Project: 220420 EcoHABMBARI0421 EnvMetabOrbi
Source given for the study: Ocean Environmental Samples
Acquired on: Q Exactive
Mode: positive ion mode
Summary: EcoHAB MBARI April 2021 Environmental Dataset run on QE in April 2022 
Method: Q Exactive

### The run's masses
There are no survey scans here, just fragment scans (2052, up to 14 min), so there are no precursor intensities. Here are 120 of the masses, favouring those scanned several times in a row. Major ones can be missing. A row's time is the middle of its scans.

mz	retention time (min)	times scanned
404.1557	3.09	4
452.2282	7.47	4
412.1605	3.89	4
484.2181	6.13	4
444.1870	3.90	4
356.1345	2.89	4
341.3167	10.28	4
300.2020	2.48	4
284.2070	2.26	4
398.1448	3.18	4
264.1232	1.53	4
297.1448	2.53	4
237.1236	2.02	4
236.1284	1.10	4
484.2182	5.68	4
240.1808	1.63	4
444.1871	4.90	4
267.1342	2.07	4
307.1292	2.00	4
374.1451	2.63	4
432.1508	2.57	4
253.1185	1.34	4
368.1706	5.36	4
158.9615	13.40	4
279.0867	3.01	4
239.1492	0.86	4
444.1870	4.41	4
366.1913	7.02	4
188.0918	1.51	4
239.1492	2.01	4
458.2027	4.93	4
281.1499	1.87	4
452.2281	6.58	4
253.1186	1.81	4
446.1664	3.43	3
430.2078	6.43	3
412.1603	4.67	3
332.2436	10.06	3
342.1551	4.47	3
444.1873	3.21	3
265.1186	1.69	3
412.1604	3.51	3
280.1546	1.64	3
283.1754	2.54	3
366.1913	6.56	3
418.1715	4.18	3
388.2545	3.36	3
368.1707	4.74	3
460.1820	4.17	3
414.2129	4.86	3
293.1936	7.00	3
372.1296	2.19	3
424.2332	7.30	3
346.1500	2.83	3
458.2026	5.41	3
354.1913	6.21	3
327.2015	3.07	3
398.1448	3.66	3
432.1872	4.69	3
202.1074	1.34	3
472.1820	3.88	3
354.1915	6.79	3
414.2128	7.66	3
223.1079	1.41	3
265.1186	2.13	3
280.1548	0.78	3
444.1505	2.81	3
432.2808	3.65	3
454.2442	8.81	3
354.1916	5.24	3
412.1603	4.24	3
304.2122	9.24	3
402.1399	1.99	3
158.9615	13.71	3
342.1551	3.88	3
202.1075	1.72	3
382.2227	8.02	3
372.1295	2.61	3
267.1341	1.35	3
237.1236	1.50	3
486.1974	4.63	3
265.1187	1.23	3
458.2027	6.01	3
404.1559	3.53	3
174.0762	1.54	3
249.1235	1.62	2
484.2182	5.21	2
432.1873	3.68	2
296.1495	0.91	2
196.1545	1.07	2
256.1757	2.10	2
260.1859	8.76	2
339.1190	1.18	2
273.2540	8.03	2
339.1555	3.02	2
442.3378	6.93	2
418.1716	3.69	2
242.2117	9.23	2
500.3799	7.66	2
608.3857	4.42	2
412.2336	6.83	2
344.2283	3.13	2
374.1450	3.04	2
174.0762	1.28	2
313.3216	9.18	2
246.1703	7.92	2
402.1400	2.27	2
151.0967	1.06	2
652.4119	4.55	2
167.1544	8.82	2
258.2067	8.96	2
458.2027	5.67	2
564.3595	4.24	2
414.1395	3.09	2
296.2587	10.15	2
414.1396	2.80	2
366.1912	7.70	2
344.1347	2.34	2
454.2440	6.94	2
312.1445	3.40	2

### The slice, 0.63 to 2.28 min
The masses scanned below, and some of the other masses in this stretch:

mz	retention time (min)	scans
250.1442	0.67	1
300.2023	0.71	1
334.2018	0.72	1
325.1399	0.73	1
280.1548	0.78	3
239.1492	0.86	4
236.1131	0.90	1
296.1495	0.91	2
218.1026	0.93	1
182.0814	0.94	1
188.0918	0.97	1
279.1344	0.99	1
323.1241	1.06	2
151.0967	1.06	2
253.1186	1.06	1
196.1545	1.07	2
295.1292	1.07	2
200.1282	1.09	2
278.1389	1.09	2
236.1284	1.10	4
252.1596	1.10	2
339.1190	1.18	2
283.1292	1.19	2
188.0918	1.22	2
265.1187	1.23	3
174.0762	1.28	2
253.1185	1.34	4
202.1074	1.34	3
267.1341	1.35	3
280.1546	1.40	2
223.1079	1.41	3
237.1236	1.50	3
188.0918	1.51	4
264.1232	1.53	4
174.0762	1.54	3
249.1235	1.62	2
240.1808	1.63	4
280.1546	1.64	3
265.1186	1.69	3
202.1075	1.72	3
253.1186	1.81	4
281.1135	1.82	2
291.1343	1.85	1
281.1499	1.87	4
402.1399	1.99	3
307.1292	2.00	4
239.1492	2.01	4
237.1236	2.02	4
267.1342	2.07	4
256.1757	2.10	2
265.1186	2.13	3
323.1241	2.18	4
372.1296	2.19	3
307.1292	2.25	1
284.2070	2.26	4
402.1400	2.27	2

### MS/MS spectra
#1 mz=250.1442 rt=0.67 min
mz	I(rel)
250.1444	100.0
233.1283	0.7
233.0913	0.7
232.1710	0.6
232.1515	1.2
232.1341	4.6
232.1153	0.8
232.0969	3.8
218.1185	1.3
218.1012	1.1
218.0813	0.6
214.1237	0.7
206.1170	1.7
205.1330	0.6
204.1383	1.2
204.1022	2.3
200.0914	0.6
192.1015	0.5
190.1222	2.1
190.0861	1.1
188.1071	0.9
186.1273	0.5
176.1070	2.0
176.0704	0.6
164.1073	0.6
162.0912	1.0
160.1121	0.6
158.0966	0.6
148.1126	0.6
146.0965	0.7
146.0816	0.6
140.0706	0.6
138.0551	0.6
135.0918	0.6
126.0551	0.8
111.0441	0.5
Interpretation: Ion formula C14H20NO3+; adduct and structure open.
Assigned peaks: 250.1444: precursor; 232.1341: C14H18NO2+ (loss of H2O); 218.1185: C13H16NO2+ (loss of CH4O); 214.1237: C14H16NO+ (loss of 2 H2O); 206.1170: C12H16NO2+ (loss of C2H4O); 204.1383: C13H18NO+ (loss of CH2O2); 204.1022: C12H14NO2+ (loss of C2H6O); 192.1015: C11H14NO2+ (loss of C3H6O); 190.1222: C12H16NO+ (loss of C2H4O2); 190.0861: C11H12NO2+ (loss of C3H8O); 188.1071: C12H14NO+ (loss of C2H6O2); 186.1273: C13H16N+ (loss of CH2O2 + H2O); 176.1070: C11H14NO+ (loss of C3H6O2); 176.0704: C10H10NO2+ (loss of C4H10O); 164.1073: C10H14NO+ (loss of C4H6O2); 162.0912: C10H12NO+ (loss of C4H8O2); 160.1121: C11H14N+ (loss of C3H6O3); 158.0966: C11H12N+ (loss of C3H8O3); 148.1126: C10H14N+; 146.0965: C10H12N+; 146.0816: C6H12NO3+; 140.0706: C7H10NO2+; 138.0551: C7H8NO2+; 126.0551: C6H8NO2+; 111.0441: C6H7O2+

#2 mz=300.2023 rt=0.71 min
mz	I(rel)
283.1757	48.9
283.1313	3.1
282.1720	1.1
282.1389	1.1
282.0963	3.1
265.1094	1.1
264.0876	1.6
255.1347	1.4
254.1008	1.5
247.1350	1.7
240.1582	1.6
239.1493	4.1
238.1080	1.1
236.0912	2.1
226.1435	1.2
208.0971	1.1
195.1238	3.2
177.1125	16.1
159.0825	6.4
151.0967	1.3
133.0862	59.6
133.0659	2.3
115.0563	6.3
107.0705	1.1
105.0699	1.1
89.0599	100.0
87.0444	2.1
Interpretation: C12H26O7, seen as [M+NH4]+; assigned to Hexaethylene glycol, OCCOCCOCCOCCOCCOCCO.
Possible structures for C12H26O7 [M+NH4]+ (probability): 0.94 Hexaethylene glycol, OCCOCCOCCOCCOCCOCCO; 0.06 not listed
Assigned peaks: 283.1757: C12H27O7+ (loss of NH3); 239.1493: C10H23O6+ from *OCCOCCOCCOCCOCCO; 133.0862: C6H13O3+ from *CCOCCOCCO; 89.0599: C4H9O2+ from *CCOCCO

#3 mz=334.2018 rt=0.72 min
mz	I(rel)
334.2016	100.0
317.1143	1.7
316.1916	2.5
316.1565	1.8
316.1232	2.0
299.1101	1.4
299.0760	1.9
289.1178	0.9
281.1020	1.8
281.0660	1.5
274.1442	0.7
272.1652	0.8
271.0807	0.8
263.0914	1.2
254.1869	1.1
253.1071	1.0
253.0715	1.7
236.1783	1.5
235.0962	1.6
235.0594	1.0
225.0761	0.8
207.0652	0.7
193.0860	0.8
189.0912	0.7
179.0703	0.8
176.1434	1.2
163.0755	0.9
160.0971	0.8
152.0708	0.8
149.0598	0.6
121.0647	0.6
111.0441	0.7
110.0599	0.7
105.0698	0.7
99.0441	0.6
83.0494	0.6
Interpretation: Ion formula C19H28NO4+; adduct and structure open.
Assigned peaks: 334.2016: precursor; 316.1916: C19H26NO3+ (loss of H2O); 274.1442: C16H20NO3+ (loss of C3H8O); 272.1652: C17H22NO2+ (loss of C2H6O2); 236.1783: C15H24O2+•; 235.0962: C13H15O4+ (loss of C6H13N); 207.0652: C11H11O4+; 193.0860: C11H13O3+; 189.0912: C12H13O2+; 179.0703: C10H11O3+; 176.1434: C12H18N+; 163.0755: C10H11O2+; 160.0971: C7H14NO3+; 152.0708: C8H10NO2+; 149.0598: C9H9O2+; 121.0647: C8H9O+; 111.0441: C6H7O2+; 110.0599: C6H8NO+; 105.0698: C8H9+; 99.0441: C5H7O2+; 83.0494: C5H7O+

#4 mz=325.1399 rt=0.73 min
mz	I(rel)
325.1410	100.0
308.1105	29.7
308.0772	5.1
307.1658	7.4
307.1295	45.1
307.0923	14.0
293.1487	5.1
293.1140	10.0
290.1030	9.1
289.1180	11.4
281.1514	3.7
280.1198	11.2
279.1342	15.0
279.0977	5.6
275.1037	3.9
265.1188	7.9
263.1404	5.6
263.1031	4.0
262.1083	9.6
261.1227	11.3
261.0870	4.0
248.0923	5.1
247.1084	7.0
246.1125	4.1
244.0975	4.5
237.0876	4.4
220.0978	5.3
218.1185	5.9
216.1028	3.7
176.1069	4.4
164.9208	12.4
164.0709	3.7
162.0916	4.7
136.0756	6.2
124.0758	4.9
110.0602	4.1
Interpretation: Ion formula C15H21N2O6+; adduct and structure open.
Assigned peaks: 325.1410: precursor; 307.1295: C15H19N2O5+ (loss of H2O); 293.1140: C14H17N2O5+ (loss of CH4O); 290.1030: C15H16NO5+ (loss of H2O + NH3); 289.1180: C15H17N2O4+ (loss of 2 H2O); 279.1342: C14H19N2O4+ (loss of CH2O2); 279.0977: C13H15N2O5+ (loss of C2H6O); 275.1037: C14H15N2O4+; 265.1188: C13H17N2O4+ (loss of C2H4O2); 263.1404: C14H19N2O3+ (loss of CH2O3); 263.1031: C13H15N2O4+ (loss of C2H6O2); 262.1083: C14H16NO4+ (loss of CH5NO2); 261.0870: C13H13N2O4+; 248.0923: C13H14NO4+ (loss of C2H7NO2); 247.1084: C13H15N2O3+ (loss of C2H6O3); 246.1125: C14H16NO3+ (loss of CH5NO3); 244.0975: C14H14NO3+; 237.0876: C11H13N2O4+ (loss of C4H8O2); 220.0978: C12H14NO3+; 218.1185: C13H16NO2+; 216.1028: C13H14NO2+; 176.1069: C11H14NO+; 164.0709: C9H10NO2+; 162.0916: C10H12NO+; 136.0756: C8H10NO+; 124.0758: C7H10NO+; 110.0602: C6H8NO+

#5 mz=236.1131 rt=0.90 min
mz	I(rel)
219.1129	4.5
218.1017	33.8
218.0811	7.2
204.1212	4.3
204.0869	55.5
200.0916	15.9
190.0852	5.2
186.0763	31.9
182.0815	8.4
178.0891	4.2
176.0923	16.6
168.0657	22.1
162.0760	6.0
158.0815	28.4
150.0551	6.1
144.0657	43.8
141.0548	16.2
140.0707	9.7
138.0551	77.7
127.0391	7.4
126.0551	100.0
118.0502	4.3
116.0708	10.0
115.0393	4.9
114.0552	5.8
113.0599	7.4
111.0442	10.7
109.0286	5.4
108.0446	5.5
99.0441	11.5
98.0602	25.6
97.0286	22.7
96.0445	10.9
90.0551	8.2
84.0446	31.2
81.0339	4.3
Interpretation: [M+H]+ of C9H17NO6; probably Methyl 2-acetamido-2-deoxy-glucopyranoside, COC1OC(CO)C(O)C(O)C1NC(C)=O or a near isomer.
Assigned peaks: 218.1017: C9H16NO5+ (loss of H2O); 204.0869: C8H14NO5+ (loss of CH4O); 200.0916: C9H14NO4+ (loss of 2 H2O); 186.0763: C8H12NO4+; 182.0815: C9H12NO3+ (loss of 3 H2O); 176.0923: C7H14NO4+ (loss of C2H4O2); 168.0657: C8H10NO3+; 162.0760: C6H12NO4+ (loss of C3H6O2); 158.0815: C7H12NO3+ (loss of C2H6O3); 150.0551: C8H8NO2+; 144.0657: C6H10NO3+ (loss of C3H8O3); 141.0548: C7H9O3+; 140.0707: C7H10NO2+; 138.0551: C7H8NO2+; 127.0391: C6H7O3+; 126.0551: C6H8NO2+; 118.0502: C4H8NO3+; 116.0708: C5H10NO2+; 115.0393: C5H7O3+; 114.0552: C5H8NO2+; 113.0599: C6H9O2+; 111.0442: C6H7O2+; 109.0286: C6H5O2+; 108.0446: C6H6NO+; 99.0441: C5H7O2+; 98.0602: C5H8NO+; 97.0286: C5H5O2+; 96.0445: C5H6NO+; 90.0551: C3H8NO2+; 84.0446: C4H6NO+; 81.0339: C5H5O+

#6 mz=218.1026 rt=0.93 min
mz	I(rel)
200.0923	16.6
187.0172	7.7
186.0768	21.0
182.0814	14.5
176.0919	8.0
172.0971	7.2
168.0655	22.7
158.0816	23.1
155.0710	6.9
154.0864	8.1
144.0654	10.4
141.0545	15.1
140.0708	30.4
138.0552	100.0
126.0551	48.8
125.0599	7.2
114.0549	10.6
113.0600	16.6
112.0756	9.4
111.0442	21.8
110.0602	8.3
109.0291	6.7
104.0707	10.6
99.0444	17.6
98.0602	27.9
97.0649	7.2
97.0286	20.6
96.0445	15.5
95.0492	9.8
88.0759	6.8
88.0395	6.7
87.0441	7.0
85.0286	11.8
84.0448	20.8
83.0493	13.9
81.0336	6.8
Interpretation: Comes out with scan 5, and the two masses fit one molecule, C9H17NO6, as [M+H]+ there and [M+H-H2O]+ here. The ion is then C9H16NO5+.
Assigned peaks: 200.0923: C9H14NO4+ (loss of H2O); 186.0768: C8H12NO4+ (loss of CH4O); 182.0814: C9H12NO3+ (loss of 2 H2O); 176.0919: C7H14NO4+ (loss of C2H2O); 172.0971: C8H14NO3+ (loss of CH2O2); 168.0655: C8H10NO3+; 158.0816: C7H12NO3+ (loss of C2H4O2); 155.0710: C8H11O3+ (loss of CH5NO2); 154.0864: C8H12NO2+ (loss of CH2O2 + H2O); 144.0654: C6H10NO3+ (loss of C3H6O2); 141.0545: C7H9O3+ (loss of C2H7NO2); 140.0708: C7H10NO2+ (loss of C2H6O3); 138.0552: C7H8NO2+; 126.0551: C6H8NO2+ (loss of C3H8O3); 125.0599: C7H9O2+ (loss of C2H7NO3); 114.0549: C5H8NO2+; 113.0600: C6H9O2+; 112.0756: C6H10NO+; 111.0442: C6H7O2+; 110.0602: C6H8NO+; 109.0291: C6H5O2+; 104.0707: C4H10NO2+; 99.0444: C5H7O2+; 98.0602: C5H8NO+; 97.0649: C6H9O+; 97.0286: C5H5O2+; 96.0445: C5H6NO+; 95.0492: C6H7O+; 88.0759: C4H10NO+; 88.0395: C3H6NO2+; 87.0441: C4H7O2+; 85.0286: C4H5O2+; 84.0448: C4H6NO+; 83.0493: C5H7O+; 81.0336: C5H5O+

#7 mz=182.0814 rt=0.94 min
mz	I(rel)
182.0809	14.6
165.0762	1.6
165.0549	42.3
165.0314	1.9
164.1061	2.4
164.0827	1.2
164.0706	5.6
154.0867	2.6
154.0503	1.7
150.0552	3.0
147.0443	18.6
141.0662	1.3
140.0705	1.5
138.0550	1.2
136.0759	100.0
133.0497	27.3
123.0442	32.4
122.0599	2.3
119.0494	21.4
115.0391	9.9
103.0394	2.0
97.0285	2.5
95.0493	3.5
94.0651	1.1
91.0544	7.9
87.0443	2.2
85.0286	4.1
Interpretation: Putatively Tyrosine (C9H11NO3, [M+H]+): C(c1ccc(O)cc1)C(N)C(=O)O. Class: Carboxylic acids and derivatives.
Assigned peaks: 182.0809: precursor; 165.0549: C9H9O3+ (loss of NH3); 147.0443: C9H7O2+ (loss of H2O + NH3); 136.0759: C8H10NO+ (loss of CH2O2); 123.0442: C7H7O2+ (loss of C2H5NO); 119.0494: C8H7O+ (loss of CH5NO2); 95.0493: C6H7O+ (loss of C3H5NO2); 91.0544: C7H7+ (loss of C2H5NO3)

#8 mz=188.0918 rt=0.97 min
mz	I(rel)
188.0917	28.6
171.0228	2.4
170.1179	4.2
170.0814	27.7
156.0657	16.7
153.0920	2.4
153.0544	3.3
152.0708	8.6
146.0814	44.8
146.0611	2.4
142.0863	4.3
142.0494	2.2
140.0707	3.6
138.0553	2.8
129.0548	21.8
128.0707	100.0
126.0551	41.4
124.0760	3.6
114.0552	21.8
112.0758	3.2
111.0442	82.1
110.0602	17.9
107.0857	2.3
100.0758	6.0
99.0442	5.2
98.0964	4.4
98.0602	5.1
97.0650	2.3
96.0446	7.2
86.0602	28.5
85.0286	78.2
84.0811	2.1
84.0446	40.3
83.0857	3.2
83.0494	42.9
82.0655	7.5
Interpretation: Ion formula C8H14NO4+; adduct and structure open.
Assigned peaks: 188.0917: precursor; 170.0814: C8H12NO3+ (loss of H2O); 156.0657: C7H10NO3+ (loss of CH4O); 152.0708: C8H10NO2+ (loss of 2 H2O); 146.0814: C6H12NO3+ (loss of C2H2O); 142.0863: C7H12NO2+ (loss of CH2O2); 129.0548: C6H9O3+ (loss of C2H5NO); 128.0707: C6H10NO2+ (loss of C2H4O2); 126.0551: C6H8NO2+ (loss of C2H6O2); 114.0552: C5H8NO2+ (loss of C3H6O2); 111.0442: C6H7O2+ (loss of C2H7NO2); 110.0602: C6H8NO+ (loss of C2H6O3); 100.0758: C5H10NO+ (loss of C3H4O3); 99.0442: C5H7O2+ (loss of C3H7NO2); 98.0964: C6H12N+ (loss of C2H2O4); 98.0602: C5H8NO+ (loss of C3H6O3); 96.0446: C5H6NO+ (loss of C3H8O3); 86.0602: C4H8NO+; 85.0286: C4H5O2+; 84.0446: C4H6NO+; 83.0494: C5H7O+; 82.0655: C5H8N+

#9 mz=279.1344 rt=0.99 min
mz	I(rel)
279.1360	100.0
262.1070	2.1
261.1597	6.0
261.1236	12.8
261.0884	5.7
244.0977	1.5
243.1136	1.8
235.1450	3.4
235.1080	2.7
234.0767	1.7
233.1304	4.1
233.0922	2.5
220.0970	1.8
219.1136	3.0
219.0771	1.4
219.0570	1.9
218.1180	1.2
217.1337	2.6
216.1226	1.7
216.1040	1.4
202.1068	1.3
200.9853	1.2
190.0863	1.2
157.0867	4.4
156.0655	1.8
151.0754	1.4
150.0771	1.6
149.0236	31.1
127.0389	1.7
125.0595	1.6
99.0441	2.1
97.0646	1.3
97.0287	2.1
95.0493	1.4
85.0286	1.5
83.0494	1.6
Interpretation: Ion formula C14H19N2O4+; adduct and structure open.
Assigned peaks: 279.1360: precursor; 262.1070: C14H16NO4+ (loss of NH3); 261.1236: C14H17N2O3+ (loss of H2O); 244.0977: C14H14NO3+ (loss of H2O + NH3); 243.1136: C14H15N2O2+ (loss of 2 H2O); 235.1450: C13H19N2O2+ (loss of CO2); 235.1080: C12H15N2O3+ (loss of C2H4O); 234.0767: C12H12NO4+ (loss of C2H7N); 233.0922: C12H13N2O3+ (loss of C2H6O); 220.0970: C12H14NO3+ (loss of C2H5NO); 219.1136: C12H15N2O2+ (loss of C2H4O2); 219.0771: C11H11N2O3+ (loss of C3H8O); 217.1337: C13H17N2O+ (loss of CH2O3); 202.1068: C9H16NO4+ (loss of C5H3N); 157.0867: C8H13O3+; 156.0655: C7H10NO3+; 151.0754: C9H11O2+; 150.0771: C5H12NO4+; 149.0236: C8H5O3+; 127.0389: C6H7O3+; 125.0595: C7H9O2+; 99.0441: C5H7O2+; 97.0646: C6H9O+; 97.0287: C5H5O2+; 95.0493: C6H7O+; 85.0286: C4H5O2+; 83.0494: C5H7O+

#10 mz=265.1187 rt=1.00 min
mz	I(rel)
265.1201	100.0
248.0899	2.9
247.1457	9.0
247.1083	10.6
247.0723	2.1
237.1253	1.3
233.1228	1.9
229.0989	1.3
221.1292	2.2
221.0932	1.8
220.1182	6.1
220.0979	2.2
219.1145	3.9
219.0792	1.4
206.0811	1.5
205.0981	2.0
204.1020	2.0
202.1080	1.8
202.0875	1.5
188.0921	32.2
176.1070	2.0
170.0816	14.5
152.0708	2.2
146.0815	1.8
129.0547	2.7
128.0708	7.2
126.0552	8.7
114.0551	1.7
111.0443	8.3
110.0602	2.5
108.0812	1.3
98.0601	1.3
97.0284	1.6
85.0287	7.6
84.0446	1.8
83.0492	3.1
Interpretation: Ion formula C13H17N2O4+; adduct and structure open.
Assigned peaks: 265.1201: precursor; 247.1083: C13H15N2O3+ (loss of H2O); 221.1292: C12H17N2O2+ (loss of CO2); 221.0932: C11H13N2O3+ (loss of C2H4O); 220.0979: C12H14NO3+ (loss of CH3NO); 206.0811: C11H12NO3+ (loss of C2H5NO); 205.0981: C11H13N2O2+ (loss of C2H4O2); 204.1020: C12H14NO2+ (loss of CH3NO2); 202.0875: C12H12NO2+ (loss of CH5NO2); 188.0921: C8H14NO4+ (loss of C5H3N); 176.1070: C11H14NO+ (loss of C2H3NO3); 170.0816: C8H12NO3+ (loss of C5H5NO); 152.0708: C8H10NO2+; 146.0815: C6H12NO3+; 129.0547: C6H9O3+; 128.0708: C6H10NO2+; 126.0552: C6H8NO2+; 114.0551: C5H8NO2+; 111.0443: C6H7O2+; 110.0602: C6H8NO+; 108.0812: C7H10N+; 98.0601: C5H8NO+; 97.0284: C5H5O2+; 85.0287: C4H5O2+; 84.0446: C4H6NO+; 83.0492: C5H7O+

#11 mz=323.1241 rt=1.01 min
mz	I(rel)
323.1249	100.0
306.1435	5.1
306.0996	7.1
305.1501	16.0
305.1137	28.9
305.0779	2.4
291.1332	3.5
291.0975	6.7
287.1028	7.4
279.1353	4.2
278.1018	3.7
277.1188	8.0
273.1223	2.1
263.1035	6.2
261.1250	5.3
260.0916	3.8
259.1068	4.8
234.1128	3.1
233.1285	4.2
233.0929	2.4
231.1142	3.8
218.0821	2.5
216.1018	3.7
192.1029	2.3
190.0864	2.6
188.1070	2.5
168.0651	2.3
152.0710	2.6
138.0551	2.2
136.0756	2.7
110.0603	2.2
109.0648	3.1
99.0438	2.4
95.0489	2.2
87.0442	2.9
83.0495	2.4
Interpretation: Ion formula C15H19N2O6+; adduct and structure open.
Assigned peaks: 323.1249: precursor; 305.1137: C15H17N2O5+ (loss of H2O); 291.0975: C14H15N2O5+ (loss of CH4O); 287.1028: C15H15N2O4+ (loss of 2 H2O); 279.1353: C14H19N2O4+ (loss of CO2); 278.1018: C14H16NO5+ (loss of CH3NO); 277.1188: C14H17N2O4+ (loss of CH2O2); 263.1035: C13H15N2O4+ (loss of C2H4O2); 260.0916: C14H14NO4+ (loss of CH5NO2); 234.1128: C13H16NO3+ (loss of C2H3NO3); 233.1285: C13H17N2O2+ (loss of C2H2O4); 233.0929: C12H13N2O3+ (loss of C3H6O3); 231.1142: C13H15N2O2+ (loss of C2H4O4); 218.0821: C12H12NO3+; 216.1018: C13H14NO2+; 192.1029: C11H14NO2+; 190.0864: C11H12NO2+; 188.1070: C12H14NO+; 168.0651: C8H10NO3+; 152.0710: C8H10NO2+; 138.0551: C7H8NO2+; 136.0756: C8H10NO+; 110.0603: C6H8NO+; 109.0648: C7H9O+; 99.0438: C5H7O2+; 95.0489: C6H7O+; 87.0442: C4H7O2+; 83.0495: C5H7O+

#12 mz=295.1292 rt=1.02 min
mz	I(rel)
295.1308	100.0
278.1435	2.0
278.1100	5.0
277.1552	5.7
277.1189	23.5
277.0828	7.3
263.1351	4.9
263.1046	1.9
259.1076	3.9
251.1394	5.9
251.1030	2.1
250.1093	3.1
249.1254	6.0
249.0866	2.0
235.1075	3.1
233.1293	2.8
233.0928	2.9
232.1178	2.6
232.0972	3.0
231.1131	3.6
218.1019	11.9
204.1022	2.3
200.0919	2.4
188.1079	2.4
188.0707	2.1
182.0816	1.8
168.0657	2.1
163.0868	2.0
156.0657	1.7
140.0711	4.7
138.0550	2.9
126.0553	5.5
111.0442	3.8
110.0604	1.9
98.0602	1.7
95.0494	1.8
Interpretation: Ion formula C14H19N2O5+; adduct and structure open.
Assigned peaks: 295.1308: precursor; 277.1189: C14H17N2O4+ (loss of H2O); 259.1076: C14H15N2O3+ (loss of 2 H2O); 251.1394: C13H19N2O3+ (loss of CO2); 251.1030: C12H15N2O4+ (loss of C2H4O); 249.0866: C12H13N2O4+ (loss of C2H6O); 235.1075: C12H15N2O3+ (loss of C2H4O2); 233.1293: C13H17N2O2+ (loss of CH2O3); 233.0928: C12H13N2O3+ (loss of C2H6O2); 232.0972: C13H14NO3+ (loss of CH5NO2); 231.1131: C13H15N2O2+ (loss of CH2O2 + H2O); 218.1019: C9H16NO5+ (loss of C5H3N); 204.1022: C12H14NO2+ (loss of C2H5NO3); 200.0919: C9H14NO4+ (loss of C5H5NO); 188.1079: C12H14NO+; 188.0707: C11H10NO2+; 182.0816: C9H12NO3+; 168.0657: C8H10NO3+; 163.0868: C9H11N2O+; 156.0657: C7H10NO3+; 140.0711: C7H10NO2+; 138.0550: C7H8NO2+; 126.0553: C6H8NO2+; 111.0442: C6H7O2+; 110.0604: C6H8NO+; 98.0602: C5H8NO+; 95.0494: C6H7O+

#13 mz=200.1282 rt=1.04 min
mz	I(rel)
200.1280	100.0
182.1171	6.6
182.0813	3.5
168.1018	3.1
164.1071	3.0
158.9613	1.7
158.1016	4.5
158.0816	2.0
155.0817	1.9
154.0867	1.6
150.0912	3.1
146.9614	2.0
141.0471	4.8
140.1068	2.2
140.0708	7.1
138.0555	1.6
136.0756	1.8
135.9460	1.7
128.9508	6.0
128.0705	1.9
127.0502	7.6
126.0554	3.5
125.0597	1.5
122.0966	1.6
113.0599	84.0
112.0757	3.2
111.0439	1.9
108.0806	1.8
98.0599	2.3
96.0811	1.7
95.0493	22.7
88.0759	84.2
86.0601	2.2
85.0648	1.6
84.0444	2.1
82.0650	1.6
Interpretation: Ion formula C10H18NO3+; adduct and structure open.
Assigned peaks: 200.1280: precursor; 182.1171: C10H16NO2+ (loss of H2O); 140.0708: C7H10NO2+ (loss of C3H8O); 126.0554: C6H8NO2+ (loss of C4H10O); 113.0599: C6H9O2+ (loss of C4H9NO); 95.0493: C6H7O+; 88.0759: C4H10NO+

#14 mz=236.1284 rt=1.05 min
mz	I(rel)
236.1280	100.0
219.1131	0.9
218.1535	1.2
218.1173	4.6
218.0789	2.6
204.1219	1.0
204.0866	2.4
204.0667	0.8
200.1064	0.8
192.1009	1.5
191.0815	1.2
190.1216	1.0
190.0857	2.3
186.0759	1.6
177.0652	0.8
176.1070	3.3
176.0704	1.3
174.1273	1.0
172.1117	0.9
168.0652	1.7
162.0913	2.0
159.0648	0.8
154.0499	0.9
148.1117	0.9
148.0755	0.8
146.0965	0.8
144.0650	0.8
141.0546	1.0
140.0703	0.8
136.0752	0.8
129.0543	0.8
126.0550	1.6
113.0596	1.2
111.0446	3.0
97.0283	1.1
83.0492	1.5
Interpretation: Ion formula C13H18NO3+; adduct and structure open.
Assigned peaks: 236.1280: precursor; 218.1173: C13H16NO2+ (loss of H2O); 200.1064: C13H14NO+ (loss of 2 H2O); 190.0857: C11H12NO2+ (loss of C2H6O); 176.1070: C11H14NO+ (loss of C2H4O2); 176.0704: C10H10NO2+ (loss of C3H8O); 174.1273: C12H16N+ (loss of CH2O3); 172.1117: C12H14N+ (loss of CH2O2 + H2O); 168.0652: C8H10NO3+ (loss of C5H8); 162.0913: C10H12NO+ (loss of C3H6O2); 154.0499: C7H8NO3+ (loss of C6H10); 148.1117: C10H14N+ (loss of C3H4O3); 148.0755: C9H10NO+ (loss of C4H8O2); 146.0965: C10H12N+ (loss of C3H6O3); 144.0650: C6H10NO3+ (loss of C7H8); 141.0546: C7H9O3+ (loss of C6H9N); 140.0703: C7H10NO2+ (loss of C6H8O); 136.0752: C8H10NO+; 129.0543: C6H9O3+; 126.0550: C6H8NO2+; 113.0596: C6H9O2+; 111.0446: C6H7O2+; 97.0283: C5H5O2+; 83.0492: C5H7O+

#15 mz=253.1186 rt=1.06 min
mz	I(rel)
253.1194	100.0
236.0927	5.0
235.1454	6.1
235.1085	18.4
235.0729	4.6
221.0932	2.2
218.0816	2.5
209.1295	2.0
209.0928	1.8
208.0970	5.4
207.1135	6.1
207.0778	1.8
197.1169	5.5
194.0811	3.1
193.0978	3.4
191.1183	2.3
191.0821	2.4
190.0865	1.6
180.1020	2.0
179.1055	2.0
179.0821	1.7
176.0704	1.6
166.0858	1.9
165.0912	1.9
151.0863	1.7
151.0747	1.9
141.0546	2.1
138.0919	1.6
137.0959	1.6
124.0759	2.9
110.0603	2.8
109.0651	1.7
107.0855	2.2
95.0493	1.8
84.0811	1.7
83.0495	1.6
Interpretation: Ion formula C12H17N2O4+; adduct and structure open.
Assigned peaks: 253.1194: precursor; 236.0927: C12H14NO4+ (loss of NH3); 235.1085: C12H15N2O3+ (loss of H2O); 221.0932: C11H13N2O3+ (loss of CH4O); 218.0816: C12H12NO3+ (loss of H2O + NH3); 209.1295: C11H17N2O2+ (loss of CO2); 209.0928: C10H13N2O3+ (loss of C2H4O); 208.0970: C11H14NO3+ (loss of CH3NO); 207.1135: C11H15N2O2+ (loss of CH2O2); 197.1169: C11H17O3+ (loss of CN2O); 194.0811: C10H12NO3+ (loss of C2H5NO); 193.0978: C10H13N2O2+ (loss of C2H4O2); 191.1183: C11H15N2O+ (loss of CH2O3); 191.0821: C10H11N2O2+ (loss of C2H6O2); 190.0865: C11H12NO2+ (loss of CH5NO2); 180.1020: C10H14NO2+ (loss of C2H3NO2); 179.0821: C9H11N2O2+ (loss of C3H6O2); 176.0704: C10H10NO2+ (loss of C2H7NO2); 166.0858: C9H12NO2+ (loss of C3H5NO2); 165.0912: C10H13O2+ (loss of C2H4N2O2); 151.0863: C8H11N2O+; 151.0747: C9H11O2+; 141.0546: C7H9O3+; 138.0919: C8H12NO+; 137.0959: C9H13O+; 124.0759: C7H10NO+; 110.0603: C6H8NO+; 109.0651: C7H9O+; 107.0855: C8H11+; 95.0493: C6H7O+; 84.0811: C5H10N+; 83.0495: C5H7O+

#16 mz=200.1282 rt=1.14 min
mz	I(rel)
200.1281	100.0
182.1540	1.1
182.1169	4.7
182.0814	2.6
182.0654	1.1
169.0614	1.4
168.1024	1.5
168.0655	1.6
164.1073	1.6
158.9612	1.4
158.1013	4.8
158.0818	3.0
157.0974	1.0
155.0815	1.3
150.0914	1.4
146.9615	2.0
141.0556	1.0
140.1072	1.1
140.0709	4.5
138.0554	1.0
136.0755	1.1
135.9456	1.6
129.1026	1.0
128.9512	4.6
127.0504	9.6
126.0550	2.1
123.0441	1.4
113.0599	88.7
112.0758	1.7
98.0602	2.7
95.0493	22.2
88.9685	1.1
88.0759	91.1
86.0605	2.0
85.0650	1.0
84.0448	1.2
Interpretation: Ion formula C10H18NO3+; adduct and structure open.
Assigned peaks: 200.1281: precursor; 182.1169: C10H16NO2+ (loss of H2O); 140.0709: C7H10NO2+ (loss of C3H8O); 113.0599: C6H9O2+ (loss of C4H9NO); 95.0493: C6H7O+; 88.0759: C4H10NO+

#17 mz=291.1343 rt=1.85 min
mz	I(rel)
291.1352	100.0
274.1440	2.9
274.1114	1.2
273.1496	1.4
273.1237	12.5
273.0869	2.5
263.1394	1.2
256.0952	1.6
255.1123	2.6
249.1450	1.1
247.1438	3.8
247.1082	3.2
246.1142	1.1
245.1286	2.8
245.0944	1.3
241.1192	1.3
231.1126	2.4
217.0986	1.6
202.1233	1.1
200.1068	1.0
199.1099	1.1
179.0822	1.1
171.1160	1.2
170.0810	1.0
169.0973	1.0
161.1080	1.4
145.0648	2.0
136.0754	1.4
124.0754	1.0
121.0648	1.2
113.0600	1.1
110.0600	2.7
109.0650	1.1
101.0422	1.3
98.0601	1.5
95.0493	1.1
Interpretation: Ion formula C15H19N2O4+; adduct and structure open.
Assigned peaks: 291.1352: precursor; 273.1237: C15H17N2O3+ (loss of H2O); 263.1394: C14H19N2O3+ (loss of CO); 255.1123: C15H15N2O2+ (loss of 2 H2O); 247.1438: C14H19N2O2+ (loss of CO2); 247.1082: C13H15N2O3+ (loss of C2H4O); 245.1286: C14H17N2O2+ (loss of CH2O2); 241.1192: C11H17N2O4+ (loss of C4H2); 231.1126: C13H15N2O2+ (loss of C2H4O2); 202.1233: C13H16NO+ (loss of C2H3NO3); 200.1068: C13H14NO+ (loss of C2H5NO3); 179.0822: C9H11N2O2+; 170.0810: C8H12NO3+; 169.0973: C8H13N2O2+; 161.1080: C10H13N2+; 145.0648: C10H9O+; 136.0754: C8H10NO+; 124.0754: C7H10NO+; 121.0648: C8H9O+; 113.0600: C6H9O2+; 110.0600: C6H8NO+; 109.0650: C7H9O+; 98.0601: C5H8NO+; 95.0493: C6H7O+

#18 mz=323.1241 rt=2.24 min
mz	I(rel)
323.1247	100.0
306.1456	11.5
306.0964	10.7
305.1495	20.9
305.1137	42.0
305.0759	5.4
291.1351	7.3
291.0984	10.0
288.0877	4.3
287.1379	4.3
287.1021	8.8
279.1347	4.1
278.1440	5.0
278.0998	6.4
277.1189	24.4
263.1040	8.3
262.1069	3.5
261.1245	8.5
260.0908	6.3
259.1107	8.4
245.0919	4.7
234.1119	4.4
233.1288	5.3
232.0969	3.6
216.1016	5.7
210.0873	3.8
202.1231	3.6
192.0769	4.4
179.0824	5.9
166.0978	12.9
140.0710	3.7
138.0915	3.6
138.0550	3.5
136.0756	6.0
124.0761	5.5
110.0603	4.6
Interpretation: Ion formula C15H19N2O6+; adduct and structure open.
Assigned peaks: 323.1247: precursor; 305.1137: C15H17N2O5+ (loss of H2O); 291.0984: C14H15N2O5+ (loss of CH4O); 288.0877: C15H14NO5+ (loss of H2O + NH3); 279.1347: C14H19N2O4+ (loss of CO2); 277.1189: C14H17N2O4+ (loss of CH2O2); 263.1040: C13H15N2O4+ (loss of C2H4O2); 262.1069: C14H16NO4+ (loss of CH3NO2); 261.1245: C14H17N2O3+ (loss of CH2O3); 245.0919: C13H13N2O3+ (loss of C2H6O3); 234.1119: C13H16NO3+ (loss of C2H3NO3); 233.1288: C13H17N2O2+ (loss of C2H2O4); 232.0969: C13H14NO3+ (loss of C2H5NO3); 216.1016: C13H14NO2+; 202.1231: C13H16NO+; 179.0824: C9H11N2O2+; 140.0710: C7H10NO2+; 138.0915: C8H12NO+; 138.0550: C7H8NO2+; 136.0756: C8H10NO+; 124.0761: C7H10NO+; 110.0603: C6H8NO+

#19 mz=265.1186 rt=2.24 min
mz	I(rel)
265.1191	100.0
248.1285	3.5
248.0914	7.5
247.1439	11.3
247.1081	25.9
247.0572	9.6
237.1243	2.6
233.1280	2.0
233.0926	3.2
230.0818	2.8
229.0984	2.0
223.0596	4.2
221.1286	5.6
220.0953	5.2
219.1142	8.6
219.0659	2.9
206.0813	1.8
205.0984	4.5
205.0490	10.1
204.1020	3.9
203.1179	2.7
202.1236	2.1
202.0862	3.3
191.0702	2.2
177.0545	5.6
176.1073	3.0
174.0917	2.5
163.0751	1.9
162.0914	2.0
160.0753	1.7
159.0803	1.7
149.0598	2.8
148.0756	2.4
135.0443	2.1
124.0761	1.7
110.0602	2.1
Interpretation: Ion formula C13H17N2O4+; adduct and structure open.
Possible structures (probability): 0.06 N=C1CCCC(=O)C1=C(O)CC1CC(=O)NC(=O)C1 as [M+H]+; 0.04 NC(CC1(C(=O)C(N)CC(=O)O)C=CC=CC1)C(=O)O as [M+H-H2O]+; 0.90 not listed
Assigned peaks: 265.1191: precursor; 248.0914: C13H14NO4+ (loss of NH3); 247.1081: C13H15N2O3+ (loss of H2O); 237.1243: C12H17N2O3+ (loss of CO); 233.0926: C12H13N2O3+ (loss of CH4O); 230.0818: C13H12NO3+ (loss of H2O + NH3); 229.0984: C13H13N2O2+ (loss of 2 H2O); 221.1286: C12H17N2O2+ (loss of CO2); 219.1142: C12H15N2O2+ (loss of CH2O2); 219.0659: C12H11O4+ (loss of CH6N2); 206.0813: C11H12NO3+ (loss of C2H5NO); 205.0984: C11H13N2O2+ (loss of C2H4O2); 205.0490: C11H9O4+ (loss of C2H8N2); 204.1020: C12H14NO2+ (loss of CH3NO2); 203.1179: C12H15N2O+ (loss of CH2O3); 202.0862: C12H12NO2+ (loss of CH5NO2); 191.0702: C11H11O3+ (loss of C2H6N2O); 177.0545: C10H9O3+ (loss of C3H8N2O); 176.1073: C11H14NO+ (loss of C2H3NO3); 174.0917: C11H12NO+ (loss of C2H5NO3); 163.0751: C10H11O2+; 162.0914: C10H12NO+; 160.0753: C10H10NO+; 159.0803: C11H11O+; 149.0598: C9H9O2+; 148.0756: C9H10NO+; 135.0443: C8H7O2+; 124.0761: C7H10NO+; 110.0602: C6H8NO+

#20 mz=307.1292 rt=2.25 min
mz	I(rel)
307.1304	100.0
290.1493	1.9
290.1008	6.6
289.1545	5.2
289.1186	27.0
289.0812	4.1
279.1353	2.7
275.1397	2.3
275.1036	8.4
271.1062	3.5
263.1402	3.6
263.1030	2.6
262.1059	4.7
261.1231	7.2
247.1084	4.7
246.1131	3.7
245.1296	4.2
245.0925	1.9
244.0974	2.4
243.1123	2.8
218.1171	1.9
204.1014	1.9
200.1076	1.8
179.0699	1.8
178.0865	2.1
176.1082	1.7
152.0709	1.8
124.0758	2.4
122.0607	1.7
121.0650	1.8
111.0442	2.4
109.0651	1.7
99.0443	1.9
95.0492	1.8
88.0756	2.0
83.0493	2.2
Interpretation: Ion formula C15H19N2O5+; adduct and structure open.
Assigned peaks: 307.1304: precursor; 289.1186: C15H17N2O4+ (loss of H2O); 279.1353: C14H19N2O4+ (loss of CO); 275.1036: C14H15N2O4+ (loss of CH4O); 263.1402: C14H19N2O3+ (loss of CO2); 263.1030: C13H15N2O4+ (loss of C2H4O); 261.1231: C14H17N2O3+ (loss of CH2O2); 247.1084: C13H15N2O3+ (loss of C2H4O2); 246.1131: C14H16NO3+ (loss of CH3NO2); 245.1296: C14H17N2O2+ (loss of CH2O3); 245.0925: C13H13N2O3+ (loss of C2H6O2); 244.0974: C14H14NO3+ (loss of CH5NO2); 243.1123: C14H15N2O2+ (loss of CH2O2 + H2O); 218.1171: C13H16NO2+ (loss of C2H3NO3); 204.1014: C12H14NO2+; 200.1076: C13H14NO+; 179.0699: C10H11O3+; 178.0865: C10H12NO2+; 176.1082: C11H14NO+; 152.0709: C8H10NO2+; 124.0758: C7H10NO+; 122.0607: C7H8NO+; 121.0650: C8H9O+; 111.0442: C6H7O2+; 109.0651: C7H9O+; 99.0443: C5H7O2+; 95.0492: C6H7O+; 88.0756: C4H10NO+; 83.0493: C5H7O+

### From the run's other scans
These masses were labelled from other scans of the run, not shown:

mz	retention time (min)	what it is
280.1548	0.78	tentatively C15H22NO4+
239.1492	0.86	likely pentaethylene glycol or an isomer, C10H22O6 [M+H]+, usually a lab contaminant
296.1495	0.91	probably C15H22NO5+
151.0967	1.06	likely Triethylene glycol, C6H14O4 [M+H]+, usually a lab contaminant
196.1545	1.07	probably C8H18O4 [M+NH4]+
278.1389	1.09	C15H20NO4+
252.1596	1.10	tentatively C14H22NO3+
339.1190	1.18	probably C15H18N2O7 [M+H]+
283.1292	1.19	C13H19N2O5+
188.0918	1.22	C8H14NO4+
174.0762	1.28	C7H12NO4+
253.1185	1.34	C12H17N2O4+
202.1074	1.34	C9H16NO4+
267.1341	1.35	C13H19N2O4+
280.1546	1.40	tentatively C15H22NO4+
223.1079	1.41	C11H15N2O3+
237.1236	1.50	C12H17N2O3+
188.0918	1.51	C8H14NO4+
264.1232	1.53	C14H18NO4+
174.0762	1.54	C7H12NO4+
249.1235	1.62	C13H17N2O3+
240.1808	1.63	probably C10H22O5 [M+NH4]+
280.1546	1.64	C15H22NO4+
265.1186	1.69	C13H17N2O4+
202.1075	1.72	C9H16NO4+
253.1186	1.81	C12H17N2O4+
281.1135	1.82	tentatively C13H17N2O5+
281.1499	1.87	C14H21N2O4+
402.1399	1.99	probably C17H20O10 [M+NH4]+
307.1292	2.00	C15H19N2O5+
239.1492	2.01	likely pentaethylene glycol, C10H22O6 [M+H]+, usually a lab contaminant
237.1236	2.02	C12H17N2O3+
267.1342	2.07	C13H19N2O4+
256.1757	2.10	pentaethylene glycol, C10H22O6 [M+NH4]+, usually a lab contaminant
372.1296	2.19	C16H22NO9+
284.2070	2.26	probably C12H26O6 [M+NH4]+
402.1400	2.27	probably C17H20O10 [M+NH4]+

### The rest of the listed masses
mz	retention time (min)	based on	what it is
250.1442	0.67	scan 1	C14H20NO3+
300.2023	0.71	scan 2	Hexaethylene glycol, C12H26O7 [M+NH4]+, usually a lab contaminant
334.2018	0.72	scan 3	C19H28NO4+
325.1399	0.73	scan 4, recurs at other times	C15H21N2O6+ (perhaps background, or a peak's tail)
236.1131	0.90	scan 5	likely Methyl 2-acetamido-2-deoxy-glucopyranoside or an isomer, C9H17NO6 [M+H]+
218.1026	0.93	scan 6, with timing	probably [M+H-H2O]+ of the molecule that gives 236.1131 (likely Methyl 2-acetamido-2-deoxy-glucopyranoside or an isomer)
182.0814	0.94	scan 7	putatively Tyrosine, C9H11NO3 [M+H]+
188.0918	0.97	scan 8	C8H14NO4+
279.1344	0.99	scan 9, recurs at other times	C14H19N2O4+ (perhaps background, or a peak's tail)
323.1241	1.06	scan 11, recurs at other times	C15H19N2O6+ (perhaps background, or a peak's tail)
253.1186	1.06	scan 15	C12H17N2O4+
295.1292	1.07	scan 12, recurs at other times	C14H19N2O5+ (perhaps background, or a peak's tail)
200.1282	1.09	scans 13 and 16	C10H18NO3+
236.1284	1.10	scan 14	C13H18NO3+
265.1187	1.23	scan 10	C13H17N2O4+
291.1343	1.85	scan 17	C15H19N2O4+
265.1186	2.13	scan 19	C13H17N2O4+
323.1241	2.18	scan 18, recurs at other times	C15H19N2O6+ (perhaps background, or a peak's tail)
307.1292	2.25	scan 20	C15H19N2O5+

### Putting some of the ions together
- At 0.90 min, 2 masses probably come from one molecule, likely Methyl 2-acetamido-2-deoxy-glucopyranoside or an isomer (C9H17NO6): 236.1131 [M+H]+ and 218.1026 [M+H-H2O]+.